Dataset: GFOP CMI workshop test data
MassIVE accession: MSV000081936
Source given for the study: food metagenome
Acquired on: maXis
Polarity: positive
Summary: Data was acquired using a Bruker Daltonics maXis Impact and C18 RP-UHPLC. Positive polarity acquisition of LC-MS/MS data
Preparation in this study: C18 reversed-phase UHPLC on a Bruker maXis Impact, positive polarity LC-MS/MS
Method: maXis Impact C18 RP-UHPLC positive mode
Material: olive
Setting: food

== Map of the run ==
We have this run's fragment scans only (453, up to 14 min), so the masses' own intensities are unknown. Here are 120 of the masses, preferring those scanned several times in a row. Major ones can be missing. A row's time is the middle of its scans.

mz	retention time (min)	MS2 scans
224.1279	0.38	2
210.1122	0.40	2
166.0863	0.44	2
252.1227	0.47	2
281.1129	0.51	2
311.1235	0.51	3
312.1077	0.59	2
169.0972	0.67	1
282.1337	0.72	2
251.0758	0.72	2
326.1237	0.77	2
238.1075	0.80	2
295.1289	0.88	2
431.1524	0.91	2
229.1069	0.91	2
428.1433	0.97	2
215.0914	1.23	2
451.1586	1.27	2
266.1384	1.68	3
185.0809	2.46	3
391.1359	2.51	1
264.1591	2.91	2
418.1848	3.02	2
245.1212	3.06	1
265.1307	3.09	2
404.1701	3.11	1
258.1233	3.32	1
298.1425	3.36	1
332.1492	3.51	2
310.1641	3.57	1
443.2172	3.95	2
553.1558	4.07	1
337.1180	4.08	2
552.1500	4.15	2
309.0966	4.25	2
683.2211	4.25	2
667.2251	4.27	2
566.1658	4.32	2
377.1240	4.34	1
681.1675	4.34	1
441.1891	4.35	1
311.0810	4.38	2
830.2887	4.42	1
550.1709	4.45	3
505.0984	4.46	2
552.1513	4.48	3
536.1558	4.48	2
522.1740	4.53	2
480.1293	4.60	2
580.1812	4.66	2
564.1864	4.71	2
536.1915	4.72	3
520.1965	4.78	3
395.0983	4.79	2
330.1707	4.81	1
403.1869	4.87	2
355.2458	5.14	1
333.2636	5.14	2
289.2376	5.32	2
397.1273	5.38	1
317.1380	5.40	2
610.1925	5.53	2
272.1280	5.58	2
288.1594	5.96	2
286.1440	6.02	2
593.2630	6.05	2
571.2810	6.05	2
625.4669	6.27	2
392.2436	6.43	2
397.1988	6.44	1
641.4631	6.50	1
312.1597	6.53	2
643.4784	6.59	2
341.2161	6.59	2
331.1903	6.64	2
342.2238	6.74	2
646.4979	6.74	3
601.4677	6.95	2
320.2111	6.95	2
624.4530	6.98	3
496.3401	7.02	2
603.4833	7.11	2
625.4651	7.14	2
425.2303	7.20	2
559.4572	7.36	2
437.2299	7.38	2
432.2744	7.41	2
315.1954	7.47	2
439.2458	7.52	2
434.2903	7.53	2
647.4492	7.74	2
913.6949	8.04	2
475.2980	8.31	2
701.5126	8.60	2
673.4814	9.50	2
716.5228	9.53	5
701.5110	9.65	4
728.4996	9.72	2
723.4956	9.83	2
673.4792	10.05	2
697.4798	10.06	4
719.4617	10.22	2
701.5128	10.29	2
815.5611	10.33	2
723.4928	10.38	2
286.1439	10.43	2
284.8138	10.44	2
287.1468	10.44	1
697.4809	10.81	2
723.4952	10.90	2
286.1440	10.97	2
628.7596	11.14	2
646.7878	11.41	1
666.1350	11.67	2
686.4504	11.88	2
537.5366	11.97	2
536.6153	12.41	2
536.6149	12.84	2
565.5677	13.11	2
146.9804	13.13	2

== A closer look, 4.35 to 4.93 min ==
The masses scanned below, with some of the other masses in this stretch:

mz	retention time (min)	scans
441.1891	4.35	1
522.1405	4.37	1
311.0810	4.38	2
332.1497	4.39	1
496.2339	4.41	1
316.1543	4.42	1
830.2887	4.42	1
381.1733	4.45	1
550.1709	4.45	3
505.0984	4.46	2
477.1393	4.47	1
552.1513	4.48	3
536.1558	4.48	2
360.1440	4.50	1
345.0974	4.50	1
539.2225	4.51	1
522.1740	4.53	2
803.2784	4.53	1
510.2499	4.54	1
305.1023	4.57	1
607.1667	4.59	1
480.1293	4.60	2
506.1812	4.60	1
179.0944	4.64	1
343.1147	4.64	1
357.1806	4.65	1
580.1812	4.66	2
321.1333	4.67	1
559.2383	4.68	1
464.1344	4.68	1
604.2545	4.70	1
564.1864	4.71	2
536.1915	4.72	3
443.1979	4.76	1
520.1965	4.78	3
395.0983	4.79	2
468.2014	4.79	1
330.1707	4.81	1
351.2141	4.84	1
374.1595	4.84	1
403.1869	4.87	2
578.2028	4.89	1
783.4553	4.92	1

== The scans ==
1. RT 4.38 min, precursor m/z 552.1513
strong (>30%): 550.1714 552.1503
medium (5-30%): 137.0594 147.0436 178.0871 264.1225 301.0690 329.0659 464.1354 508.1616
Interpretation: Mass differences fit CO2 to 508.1616. No formula scored well. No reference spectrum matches.

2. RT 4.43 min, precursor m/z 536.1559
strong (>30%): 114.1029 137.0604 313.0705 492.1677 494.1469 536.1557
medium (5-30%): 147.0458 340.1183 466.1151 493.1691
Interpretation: Fragments with one fitting formula: 114.1029 C5H12N3+. No formula scored well. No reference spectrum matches.

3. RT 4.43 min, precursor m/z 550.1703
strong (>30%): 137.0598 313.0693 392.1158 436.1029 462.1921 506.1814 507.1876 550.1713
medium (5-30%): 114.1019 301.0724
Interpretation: Mass differences fit CO2 to 506.1814. No formula scored well. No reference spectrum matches.

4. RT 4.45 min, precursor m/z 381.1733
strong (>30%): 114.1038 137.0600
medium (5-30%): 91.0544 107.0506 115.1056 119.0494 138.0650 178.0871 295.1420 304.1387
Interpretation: Fragments with one fitting formula: 91.0544 C7H7+. Often a marker: 91.0544 (benzyl or tropylium); isomers are possible. No formula scored well. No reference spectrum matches.

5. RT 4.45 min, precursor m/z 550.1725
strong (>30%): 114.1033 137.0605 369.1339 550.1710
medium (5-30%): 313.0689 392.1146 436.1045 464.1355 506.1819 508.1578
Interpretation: Mass differences fit CO2 to 506.1819. No formula scored well. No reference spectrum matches.

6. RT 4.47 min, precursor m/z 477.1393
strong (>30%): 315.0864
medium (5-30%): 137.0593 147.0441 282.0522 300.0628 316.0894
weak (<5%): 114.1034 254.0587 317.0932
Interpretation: linaroside, COc1ccc(-c2cc(=O)c3c(O)c(OC)c(OC4OC(CO)C(O)C(O)C4O)cc3o2)cc1 or a close isomer (C23H24O11, [M+H]+). Class: Flavonoids.
Peak formulas, by exact mass: 315.0864: C17H15O6+; 300.0628: C16H12O6+•; 282.0522: C16H10O5+•; 147.0441: C9H7O2+

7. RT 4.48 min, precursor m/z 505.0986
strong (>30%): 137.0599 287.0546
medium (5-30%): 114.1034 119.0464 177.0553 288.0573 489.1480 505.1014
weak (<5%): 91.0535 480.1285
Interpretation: Tentative composition C23H21O13+. Class: Flavonoids.
Structure candidates for C23H20O13 [M+H]+, most likely first: CC(=O)OC1C(Oc2cc(O)c3c(=O)cc(-c4ccc(O)c(O)c4)oc3c2)OC(C(=O)O)C(O)C1O, p=0.07; CC(=O)OC1C(Oc2cc(-c3cc(=O)c4c(O)cc(O)cc4o3)ccc2O)OC(C(=O)O)C(O)C1O, p=0.06; Luteolin 3'-(3''-acetylglucuronide), CC(=O)OC1C(O)C(Oc2cc(-c3cc(=O)c4c(O)cc(O)cc4o3)ccc2O)OC(C(=O)O)C1O, p=0.03; not listed, p=0.84
Peak formulas, by exact mass: 505.1014: C23H21O13+ (precursor); 287.0546: C15H11O6+; 177.0553: C10H9O3+

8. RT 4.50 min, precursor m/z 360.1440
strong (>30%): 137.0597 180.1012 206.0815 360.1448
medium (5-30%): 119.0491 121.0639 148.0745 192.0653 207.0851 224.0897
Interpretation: Likely formula C19H21NO6 ([M+H]+, ion C19H22NO6+). Class: Phenols.
Peak formulas, by exact mass: 360.1448: C19H22NO6+ (precursor); 206.0815: C11H12NO3+; 192.0653: C10H10NO3+; 180.1012: C10H14NO2+; 121.0639: C8H9O+; 119.0491: C8H7O+

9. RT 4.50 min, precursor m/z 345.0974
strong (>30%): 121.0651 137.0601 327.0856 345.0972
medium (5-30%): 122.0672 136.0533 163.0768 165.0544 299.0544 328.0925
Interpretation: Ion formula C18H17O7+; adduct and structure open.
Peak formulas, by exact mass: 345.0972: C18H17O7+ (precursor); 327.0856: C18H15O6+ (loss of H2O); 299.0544: C16H11O6+ (loss of C2H6O); 165.0544: C9H9O3+; 121.0651: C8H9O+

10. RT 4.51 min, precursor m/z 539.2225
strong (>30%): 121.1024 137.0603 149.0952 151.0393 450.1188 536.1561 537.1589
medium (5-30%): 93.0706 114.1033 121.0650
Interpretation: Fragments with one fitting formula: 121.0650 C8H9O+. No formula scored well. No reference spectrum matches.

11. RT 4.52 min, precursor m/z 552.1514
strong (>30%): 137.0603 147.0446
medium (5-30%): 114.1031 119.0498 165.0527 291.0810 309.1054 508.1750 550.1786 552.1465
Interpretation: Fragments with one fitting formula: 114.1031 C5H12N3+. No formula scored well. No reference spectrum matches.

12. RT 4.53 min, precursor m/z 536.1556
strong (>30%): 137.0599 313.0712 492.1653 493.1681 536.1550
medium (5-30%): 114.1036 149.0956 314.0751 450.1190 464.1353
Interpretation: Mass differences fit CO2 to 492.1653. No formula scored well. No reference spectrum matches.

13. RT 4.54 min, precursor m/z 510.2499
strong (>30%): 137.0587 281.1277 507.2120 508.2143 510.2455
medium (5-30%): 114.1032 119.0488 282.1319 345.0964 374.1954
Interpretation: Fragments with one fitting formula: 119.0488 C8H7O+. No formula scored well. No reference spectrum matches.

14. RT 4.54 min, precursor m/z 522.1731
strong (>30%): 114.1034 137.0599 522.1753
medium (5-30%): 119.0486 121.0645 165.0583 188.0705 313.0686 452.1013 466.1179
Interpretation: Fragments with one fitting formula: 121.0645 C8H9O+. No formula scored well. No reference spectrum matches.

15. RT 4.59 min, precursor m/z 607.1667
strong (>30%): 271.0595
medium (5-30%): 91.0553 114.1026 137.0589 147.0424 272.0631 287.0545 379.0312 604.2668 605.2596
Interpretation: Tentative composition C28H31O15+.
Peak formulas, by exact mass: 287.0545: C15H11O6+; 271.0595: C15H11O5+

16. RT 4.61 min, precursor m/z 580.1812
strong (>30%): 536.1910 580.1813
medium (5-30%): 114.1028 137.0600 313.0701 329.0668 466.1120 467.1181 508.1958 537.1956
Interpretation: Mass differences fit CO2 to 536.1910. Fragments with one fitting formula: 114.1028 C5H12N3+. No formula scored well. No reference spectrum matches.

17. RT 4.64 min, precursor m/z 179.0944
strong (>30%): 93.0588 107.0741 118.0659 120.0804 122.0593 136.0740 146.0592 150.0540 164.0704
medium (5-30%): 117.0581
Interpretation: Fragments with one fitting formula: 120.0804 C8H10N+. Often a marker: 120.0804 (phenylalanine immonium); isomers are possible. No formula scored well. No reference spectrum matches.

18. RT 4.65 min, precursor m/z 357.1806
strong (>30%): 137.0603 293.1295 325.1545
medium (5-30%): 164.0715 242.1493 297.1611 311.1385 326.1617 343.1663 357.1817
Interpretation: Likely formula C20H24N2O4 ([M+H]+, ion C20H25N2O4+).
Structure candidates for C20H24N2O4 [M+H]+, most likely first: COC(=O)c1cncc(CCC(C)c2cncc(C(=O)OC)c2C)c1C, p=0.24; not listed, p=0.76
Peak formulas, by exact mass: 357.1817: C20H25N2O4+ (precursor); 343.1663: C19H23N2O4+ (loss of CH2); 326.1617: C19H22N2O3+•; 325.1545: C19H21N2O3+ (loss of CH4O); 311.1385: C18H19N2O3+ (loss of C2H6O); 293.1295: C18H17N2O2+; 164.0715: C9H10NO2+

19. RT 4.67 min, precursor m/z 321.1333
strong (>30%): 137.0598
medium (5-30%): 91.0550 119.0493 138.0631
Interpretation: Tentative composition C17H21O6+.
Peak formulas, by exact mass: 119.0493: C8H7O+; 91.0550: C7H7+

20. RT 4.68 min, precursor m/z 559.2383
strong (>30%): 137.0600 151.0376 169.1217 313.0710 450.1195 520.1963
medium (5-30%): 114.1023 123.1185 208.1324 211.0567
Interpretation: Tentative composition C26H39O13+.

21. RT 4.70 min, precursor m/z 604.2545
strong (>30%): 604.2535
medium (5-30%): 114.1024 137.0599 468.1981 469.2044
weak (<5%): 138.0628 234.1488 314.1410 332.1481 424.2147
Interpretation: Fragments with one fitting formula: 114.1024 C5H12N3+. No formula scored well. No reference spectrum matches.

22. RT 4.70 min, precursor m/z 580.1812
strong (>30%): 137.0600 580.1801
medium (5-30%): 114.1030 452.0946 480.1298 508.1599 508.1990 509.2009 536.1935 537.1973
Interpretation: Fragments with one fitting formula: 114.1030 C5H12N3+. No formula scored well. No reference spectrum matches.

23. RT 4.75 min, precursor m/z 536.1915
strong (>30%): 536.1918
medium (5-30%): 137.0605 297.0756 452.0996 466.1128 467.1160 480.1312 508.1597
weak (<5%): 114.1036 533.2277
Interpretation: Mass differences fit C2H4 to 508.1597. No formula scored well. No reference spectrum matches.

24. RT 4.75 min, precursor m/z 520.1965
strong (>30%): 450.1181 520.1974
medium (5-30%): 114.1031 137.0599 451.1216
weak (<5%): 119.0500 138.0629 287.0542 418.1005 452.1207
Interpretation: Fragments with one fitting formula: 114.1031 C5H12N3+. No formula scored well. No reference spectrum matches.

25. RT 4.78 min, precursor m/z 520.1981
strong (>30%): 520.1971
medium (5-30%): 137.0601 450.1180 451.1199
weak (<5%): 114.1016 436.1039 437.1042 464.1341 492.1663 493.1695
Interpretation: Mass differences fit C2H4 to 492.1663. No formula scored well. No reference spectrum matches.

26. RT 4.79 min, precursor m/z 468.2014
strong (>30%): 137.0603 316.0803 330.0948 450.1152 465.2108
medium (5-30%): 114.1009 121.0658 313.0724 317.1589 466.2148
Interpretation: Tentative composition C26H30NO7+.

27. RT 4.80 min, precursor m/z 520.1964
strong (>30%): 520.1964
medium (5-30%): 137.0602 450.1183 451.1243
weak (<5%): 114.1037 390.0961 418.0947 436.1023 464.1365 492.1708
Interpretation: Tentative formulas, best first: C21H34N3O10S+, score 0.10. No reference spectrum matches.

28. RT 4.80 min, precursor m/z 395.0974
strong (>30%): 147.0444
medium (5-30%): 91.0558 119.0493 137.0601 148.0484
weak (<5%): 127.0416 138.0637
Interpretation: Tentative composition C18H19O10+.
Peak formulas, by exact mass: 147.0444: C9H7O2+; 119.0493: C8H7O+

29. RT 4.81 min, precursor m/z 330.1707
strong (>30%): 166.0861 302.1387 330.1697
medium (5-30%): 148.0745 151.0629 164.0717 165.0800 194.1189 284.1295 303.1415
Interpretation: Mass differences fit C2H4 to 302.1387. Tentative formulas, best first: C19H24NO4+, score 0.63. Assuming C19H24NO4+: fragment formulas: 302.1387 C17H20NO4+, 166.0861 C9H12NO2+. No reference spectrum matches.

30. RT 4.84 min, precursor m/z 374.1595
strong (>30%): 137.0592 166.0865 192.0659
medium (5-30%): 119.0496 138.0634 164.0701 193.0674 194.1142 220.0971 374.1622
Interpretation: Likely formula C20H23NO6 ([M+H]+, ion C20H24NO6+).
Peak formulas, by exact mass: 374.1622: C20H24NO6+ (precursor); 220.0971: C12H14NO3+; 192.0659: C10H10NO3+; 166.0865: C9H12NO2+; 164.0701: C9H10NO2+; 119.0496: C8H7O+

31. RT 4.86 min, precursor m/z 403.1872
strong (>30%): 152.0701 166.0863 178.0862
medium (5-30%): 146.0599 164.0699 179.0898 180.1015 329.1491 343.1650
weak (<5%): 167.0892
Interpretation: Tentative composition C21H27N2O6+.
Structure candidates for C21H26N2O6 [M+H]+, most likely first: COC(=O)CCc1c(Cc2[nH]c(C=O)c(C)c2CCC(=O)OC)[nH]c(C=O)c1C, p=0.12; not listed, p=0.88
Peak formulas, by exact mass: 343.1650: C19H23N2O4+ (loss of C2H4O2); 329.1491: C18H21N2O4+ (loss of C3H6O2); 180.1015: C10H14NO2+; 178.0862: C10H12NO2+; 166.0863: C9H12NO2+; 164.0699: C9H10NO2+; 152.0701: C8H10NO2+; 146.0599: C9H8NO+

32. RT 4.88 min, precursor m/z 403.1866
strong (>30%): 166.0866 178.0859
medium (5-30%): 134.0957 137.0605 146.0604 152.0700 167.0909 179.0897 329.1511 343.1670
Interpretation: Tentative composition C21H27N2O6+.
Structure candidates for C21H26N2O6 [M+H]+, most likely first: COC(=O)CCc1c(Cc2[nH]c(C=O)c(C)c2CCC(=O)OC)[nH]c(C=O)c1C, p=0.12; not listed, p=0.88
Peak formulas, by exact mass: 178.0859: C10H12NO2+; 166.0866: C9H12NO2+; 152.0700: C8H10NO2+; 146.0604: C9H8NO+; 134.0957: C9H12N+

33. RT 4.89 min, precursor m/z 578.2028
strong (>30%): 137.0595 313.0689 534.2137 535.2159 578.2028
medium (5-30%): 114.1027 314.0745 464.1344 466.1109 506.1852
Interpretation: Mass differences fit CO2 to 534.2137. Fragments with one fitting formula: 114.1027 C5H12N3+. No formula scored well. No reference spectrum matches.

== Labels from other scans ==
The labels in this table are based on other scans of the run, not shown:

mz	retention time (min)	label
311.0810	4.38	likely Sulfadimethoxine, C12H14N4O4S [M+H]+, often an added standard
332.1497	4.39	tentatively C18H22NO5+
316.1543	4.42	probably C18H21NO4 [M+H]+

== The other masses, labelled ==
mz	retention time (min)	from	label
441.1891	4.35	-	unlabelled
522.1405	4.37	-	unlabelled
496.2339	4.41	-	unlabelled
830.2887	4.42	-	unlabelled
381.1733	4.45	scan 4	unlabelled
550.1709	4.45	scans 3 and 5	unlabelled
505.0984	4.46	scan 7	tentatively C23H21O13+
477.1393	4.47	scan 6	linaroside or an isomer, C23H24O11 [M+H]+
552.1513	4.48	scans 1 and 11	unlabelled
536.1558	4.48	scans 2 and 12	unlabelled
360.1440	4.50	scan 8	probably C19H21NO6 [M+H]+
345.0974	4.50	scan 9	C18H17O7+
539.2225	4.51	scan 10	unlabelled
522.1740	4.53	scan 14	unlabelled
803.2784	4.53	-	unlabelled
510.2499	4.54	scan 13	unlabelled
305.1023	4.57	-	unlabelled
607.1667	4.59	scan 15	tentatively C28H31O15+
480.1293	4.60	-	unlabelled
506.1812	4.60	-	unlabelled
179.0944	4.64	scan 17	unlabelled
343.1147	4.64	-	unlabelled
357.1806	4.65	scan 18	probably C20H24N2O4 [M+H]+
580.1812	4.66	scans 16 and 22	unlabelled
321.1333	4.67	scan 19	tentatively C17H21O6+
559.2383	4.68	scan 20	tentatively C26H39O13+
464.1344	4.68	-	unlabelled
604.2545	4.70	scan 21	unlabelled
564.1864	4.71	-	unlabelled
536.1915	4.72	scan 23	unlabelled
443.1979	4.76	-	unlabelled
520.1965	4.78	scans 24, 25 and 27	unlabelled
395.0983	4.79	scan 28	tentatively C18H19O10+
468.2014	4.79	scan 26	tentatively C26H30NO7+
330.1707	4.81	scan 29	unlabelled
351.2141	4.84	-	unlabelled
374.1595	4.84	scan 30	probably C20H23NO6 [M+H]+
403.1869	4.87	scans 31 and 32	tentatively C21H27N2O6+
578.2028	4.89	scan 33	unlabelled
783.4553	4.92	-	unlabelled